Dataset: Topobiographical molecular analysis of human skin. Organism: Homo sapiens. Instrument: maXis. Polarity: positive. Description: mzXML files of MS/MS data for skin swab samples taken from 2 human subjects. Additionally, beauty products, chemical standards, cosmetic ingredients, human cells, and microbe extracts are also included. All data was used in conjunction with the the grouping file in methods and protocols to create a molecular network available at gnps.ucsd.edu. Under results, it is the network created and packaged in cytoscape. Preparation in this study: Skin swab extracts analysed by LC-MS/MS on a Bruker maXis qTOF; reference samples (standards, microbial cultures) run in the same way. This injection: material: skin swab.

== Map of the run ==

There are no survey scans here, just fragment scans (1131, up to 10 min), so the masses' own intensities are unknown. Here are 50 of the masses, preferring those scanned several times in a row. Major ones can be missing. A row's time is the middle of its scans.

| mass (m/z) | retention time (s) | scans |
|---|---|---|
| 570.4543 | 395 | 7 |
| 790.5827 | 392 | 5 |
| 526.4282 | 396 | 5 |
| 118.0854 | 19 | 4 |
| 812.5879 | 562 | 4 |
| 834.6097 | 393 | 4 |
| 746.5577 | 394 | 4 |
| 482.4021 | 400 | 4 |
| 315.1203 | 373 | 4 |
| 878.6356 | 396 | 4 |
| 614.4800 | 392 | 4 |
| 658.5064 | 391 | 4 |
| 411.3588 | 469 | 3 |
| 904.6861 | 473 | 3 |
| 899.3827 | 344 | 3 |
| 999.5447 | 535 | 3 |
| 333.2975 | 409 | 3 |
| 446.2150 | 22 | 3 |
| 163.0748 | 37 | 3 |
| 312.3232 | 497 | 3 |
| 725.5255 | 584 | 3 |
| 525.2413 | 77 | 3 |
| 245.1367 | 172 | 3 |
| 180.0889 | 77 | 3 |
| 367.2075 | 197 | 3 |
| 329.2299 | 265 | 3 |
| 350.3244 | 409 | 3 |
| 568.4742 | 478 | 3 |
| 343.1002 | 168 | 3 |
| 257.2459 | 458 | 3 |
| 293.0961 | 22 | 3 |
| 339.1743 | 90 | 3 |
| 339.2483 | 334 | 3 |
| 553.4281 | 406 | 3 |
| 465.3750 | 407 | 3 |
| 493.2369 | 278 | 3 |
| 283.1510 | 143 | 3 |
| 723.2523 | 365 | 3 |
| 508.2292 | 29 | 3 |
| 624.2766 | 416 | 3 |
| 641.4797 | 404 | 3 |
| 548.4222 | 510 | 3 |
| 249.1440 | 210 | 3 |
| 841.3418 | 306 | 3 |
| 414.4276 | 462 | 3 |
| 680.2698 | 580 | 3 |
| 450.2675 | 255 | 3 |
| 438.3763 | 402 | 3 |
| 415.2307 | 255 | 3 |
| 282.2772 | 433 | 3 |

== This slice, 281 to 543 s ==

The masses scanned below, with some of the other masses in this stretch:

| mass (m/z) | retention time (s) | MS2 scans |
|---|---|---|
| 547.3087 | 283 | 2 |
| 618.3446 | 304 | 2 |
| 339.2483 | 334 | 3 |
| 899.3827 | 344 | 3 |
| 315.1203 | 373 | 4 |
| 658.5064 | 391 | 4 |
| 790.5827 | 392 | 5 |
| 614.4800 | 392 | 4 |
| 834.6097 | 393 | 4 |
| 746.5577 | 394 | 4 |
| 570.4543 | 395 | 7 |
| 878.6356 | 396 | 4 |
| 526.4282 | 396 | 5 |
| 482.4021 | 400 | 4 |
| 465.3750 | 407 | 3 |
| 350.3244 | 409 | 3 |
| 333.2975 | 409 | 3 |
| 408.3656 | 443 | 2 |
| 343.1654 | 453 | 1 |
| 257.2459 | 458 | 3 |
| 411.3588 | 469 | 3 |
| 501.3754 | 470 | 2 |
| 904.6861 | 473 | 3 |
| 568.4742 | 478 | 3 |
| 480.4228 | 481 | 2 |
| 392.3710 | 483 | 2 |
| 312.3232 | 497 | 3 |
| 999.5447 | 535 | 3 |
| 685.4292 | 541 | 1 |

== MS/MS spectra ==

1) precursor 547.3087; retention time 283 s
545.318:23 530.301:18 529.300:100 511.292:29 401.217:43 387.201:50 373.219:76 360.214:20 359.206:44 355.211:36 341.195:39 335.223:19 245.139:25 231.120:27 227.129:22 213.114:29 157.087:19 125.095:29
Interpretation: Tentative composition C27H47O11+.
Fragment ions:
125.095 C8H13O+
157.087 C8H13O3+
231.120 C11H19O5+
245.139 C12H21O5+
335.223 C20H31O4+
341.195 C18H29O6+
355.211 C19H31O6+
359.206 C18H31O7+
373.219 C19H33O7+
387.201 C19H31O8+
401.217 C20H33O8+
511.292 C27H43O9+ (2 H2O lost)
529.300 C27H45O10+ (H2O lost)

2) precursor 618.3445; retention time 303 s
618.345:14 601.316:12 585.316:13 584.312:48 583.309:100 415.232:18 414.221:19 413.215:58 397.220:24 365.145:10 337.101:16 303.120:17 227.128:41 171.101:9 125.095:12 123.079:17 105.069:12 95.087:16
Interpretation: Tentative composition C30H52NO12+. Another ion of the same compound would help confirm this.
Fragment ions:
105.069 C8H9+
123.079 C8H11O+
125.095 C8H13O+
171.101 C9H15O3+
227.128 C12H19O4+
303.120 C17H19O5+
365.145 C15H25O10+
397.220 C21H33O7+
413.215 C21H33O8+
415.232 C21H35O8+
583.309 C30H47O11+ (H2O + NH3 lost)
601.316 C30H49O12+ (NH3 lost)
618.345 C30H52NO12+ (precursor)

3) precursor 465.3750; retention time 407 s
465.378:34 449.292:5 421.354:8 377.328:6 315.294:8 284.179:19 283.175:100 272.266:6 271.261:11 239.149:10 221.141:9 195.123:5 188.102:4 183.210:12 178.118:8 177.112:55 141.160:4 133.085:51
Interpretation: Likely formula C25H52O7 ([M+H]+, ion C25H53O7+). Class: Organooxygen compounds.
Candidates for C25H52O7 [M+H]+, with the chance of each:
CCCCCCCCCCCCCOCCOCCOCCOCCOCCOCCO: 0.21
CC(C)CCCCCCCCCCOCCOCCOCCOCCOCCOCCO: 0.12
other: 0.67
Fragment ions:
183.210 C13H27+
195.123 C8H19O5+
239.149 C10H23O6+
271.261 C17H35O2+
283.175 C12H27O7+
377.328 C21H45O5+ (C4H8O2 lost)
421.354 C23H49O6+ (C2H4O lost)
465.378 C25H53O7+ (precursor)

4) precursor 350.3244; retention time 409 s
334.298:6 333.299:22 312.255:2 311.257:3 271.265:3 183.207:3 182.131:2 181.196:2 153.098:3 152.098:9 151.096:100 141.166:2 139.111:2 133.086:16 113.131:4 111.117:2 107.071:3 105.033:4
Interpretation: Likely formula C19H40O4 ([M+NH4]+, ion C19H44NO4+).
Candidates for C19H40O4 [M+NH4]+, with the chance of each:
2-[2-(2-tridecoxyethoxy)ethoxy]ethanol, CCCCCCCCCCCCCOCCOCCOCCO: 0.10
2-[2-[2-(11-methyldodecoxy)ethoxy]ethoxy]ethanol, CC(C)CCCCCCCCCCOCCOCCOCCO: 0.04
other: 0.86
Fragment ions:
151.096 C6H15O4+
333.299 C19H41O4+ (NH3 lost)

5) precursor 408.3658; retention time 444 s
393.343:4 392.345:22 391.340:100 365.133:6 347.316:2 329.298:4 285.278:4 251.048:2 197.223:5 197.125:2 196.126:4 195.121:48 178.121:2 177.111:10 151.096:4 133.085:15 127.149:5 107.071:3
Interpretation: Likely formula C22H46O5 ([M+NH4]+, ion C22H50NO5+).
Candidates for C22H46O5 [M+NH4]+, with the chance of each:
2-[2-[2-(2-tetradecoxyethoxy)ethoxy]ethoxy]ethanol, CCCCCCCCCCCCCCOCCOCCOCCOCCO: 0.45
CCCCCCCCCCC(C)CCOCCOCCOCCOCCO (in silico): 0.03
other: 0.52
Fragment ions:
127.149 C9H19+
195.121 C8H19O5+
197.223 C14H29+
391.340 C22H47O5+ (NH3 lost)

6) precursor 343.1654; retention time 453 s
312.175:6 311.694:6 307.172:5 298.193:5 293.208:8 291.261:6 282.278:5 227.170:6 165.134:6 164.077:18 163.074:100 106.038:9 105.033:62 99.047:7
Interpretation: Tentative composition C19H23N2O4+. A better scan would help confirm this.
Fragment ions:
105.033 C7H5O+
163.074 C10H11O2+

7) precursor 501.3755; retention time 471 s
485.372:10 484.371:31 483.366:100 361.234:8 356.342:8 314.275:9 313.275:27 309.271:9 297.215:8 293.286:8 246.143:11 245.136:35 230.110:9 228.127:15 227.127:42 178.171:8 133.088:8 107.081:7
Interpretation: Composition C28H53O7+; not identified further. Another ion of the same compound would help confirm this.
Fragment ions:
227.127 C12H19O4+
245.136 C12H21O5+
313.275 C19H37O3+
483.366 C28H51O6+ (H2O lost)

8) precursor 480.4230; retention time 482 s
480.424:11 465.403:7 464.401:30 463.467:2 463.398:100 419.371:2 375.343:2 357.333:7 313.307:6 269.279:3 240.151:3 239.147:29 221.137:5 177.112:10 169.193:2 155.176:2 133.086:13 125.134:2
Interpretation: Likely formula C26H54O6 ([M+NH4]+, ion C26H58NO6+). Class: Organooxygen compounds.
Candidates for C26H54O6 [M+NH4]+, with the chance of each:
2-[2-[2-[2-(2-hexadecoxyethoxy)ethoxy]ethoxy]ethoxy]ethanol, CCCCCCCCCCCCCCCCOCCOCCOCCOCCOCCO: 0.46
other: 0.54
Fragment ions:
239.147 C10H23O6+
463.398 C26H55O6+ (NH3 lost)
480.424 C26H58NO6+ (precursor)

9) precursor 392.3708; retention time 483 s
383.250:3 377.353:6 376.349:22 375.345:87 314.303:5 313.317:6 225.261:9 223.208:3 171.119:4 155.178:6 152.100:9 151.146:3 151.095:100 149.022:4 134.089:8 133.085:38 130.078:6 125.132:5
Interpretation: Likely formula C22H46O4 ([M+NH4]+, ion C22H50NO4+).
Candidates for C22H46O4 [M+NH4]+, with the chance of each:
2-[2-(2-hexadecoxyethoxy)ethoxy]ethanol, CCCCCCCCCCCCCCCCOCCOCCOCCO: 0.29
2-[2-[2-(2-hexyldecoxy)ethoxy]ethoxy]ethanol, CCCCCCCCC(CCCCCC)COCCOCCOCCO: 0.12
other: 0.59
Fragment ions:
125.132 C9H17+
151.095 C6H15O4+
155.178 C11H23+
314.303 C19H40NO2+
375.345 C22H47O4+ (NH3 lost)

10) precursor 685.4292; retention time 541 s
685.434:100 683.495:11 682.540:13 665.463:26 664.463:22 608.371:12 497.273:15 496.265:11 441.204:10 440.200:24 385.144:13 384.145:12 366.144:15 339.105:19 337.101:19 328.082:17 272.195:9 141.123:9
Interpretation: Tentative composition C42H63NaO4P+. Another ion of the same compound would help confirm this.

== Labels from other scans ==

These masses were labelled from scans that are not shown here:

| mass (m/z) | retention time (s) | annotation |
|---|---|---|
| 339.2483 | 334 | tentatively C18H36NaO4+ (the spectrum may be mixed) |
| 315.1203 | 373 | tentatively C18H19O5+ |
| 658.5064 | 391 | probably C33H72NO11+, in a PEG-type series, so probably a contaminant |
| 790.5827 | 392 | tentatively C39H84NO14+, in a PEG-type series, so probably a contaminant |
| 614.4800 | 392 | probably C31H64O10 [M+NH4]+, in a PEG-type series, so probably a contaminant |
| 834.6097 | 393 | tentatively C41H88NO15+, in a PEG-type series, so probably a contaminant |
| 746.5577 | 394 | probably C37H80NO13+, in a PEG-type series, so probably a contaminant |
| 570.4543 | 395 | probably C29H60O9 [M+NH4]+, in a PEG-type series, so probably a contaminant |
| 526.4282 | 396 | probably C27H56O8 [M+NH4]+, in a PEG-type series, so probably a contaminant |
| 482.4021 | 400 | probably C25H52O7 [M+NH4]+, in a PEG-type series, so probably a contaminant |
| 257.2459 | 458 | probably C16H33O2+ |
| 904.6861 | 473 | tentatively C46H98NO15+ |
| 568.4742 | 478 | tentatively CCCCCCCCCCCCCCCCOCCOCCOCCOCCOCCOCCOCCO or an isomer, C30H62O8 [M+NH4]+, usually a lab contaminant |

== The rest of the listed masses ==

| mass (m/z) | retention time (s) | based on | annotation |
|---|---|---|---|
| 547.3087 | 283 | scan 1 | tentatively C27H47O11+ |
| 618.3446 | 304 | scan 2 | tentatively C30H52NO12+ |
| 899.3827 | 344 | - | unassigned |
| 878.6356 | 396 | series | likely an ethoxylated polymer, one of a series with steps of C2H4O |
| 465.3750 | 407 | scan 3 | probably C25H52O7 [M+H]+, in a PEG-type series, so probably a contaminant |
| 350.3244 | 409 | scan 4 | probably C19H40O4 [M+NH4]+, in a PEG-type series, so probably a contaminant |
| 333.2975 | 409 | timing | probably [M+H]+ of the molecule that gives 350.3244 (C19H40O4), in a PEG-type series, so probably a contaminant |
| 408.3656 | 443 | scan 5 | probably C22H46O5 [M+NH4]+, in a PEG-type series, so probably a contaminant |
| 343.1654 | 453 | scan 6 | tentatively C19H23N2O4+ |
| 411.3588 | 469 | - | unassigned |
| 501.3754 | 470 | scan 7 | probably C28H53O7+ |
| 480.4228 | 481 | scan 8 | probably C26H54O6 [M+NH4]+, in a PEG-type series, so probably a contaminant |
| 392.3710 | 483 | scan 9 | probably C22H46O4 [M+NH4]+, in a PEG-type series, so probably a contaminant |
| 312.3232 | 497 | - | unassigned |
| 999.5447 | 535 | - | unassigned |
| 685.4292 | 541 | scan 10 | tentatively C42H63NaO4P+ |

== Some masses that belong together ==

- At 409 s, 2 masses probably come from one molecule, C19H40O4, in a PEG-type series, so probably a contaminant: 350.3244 [M+NH4]+ and 333.2975 [M+H]+.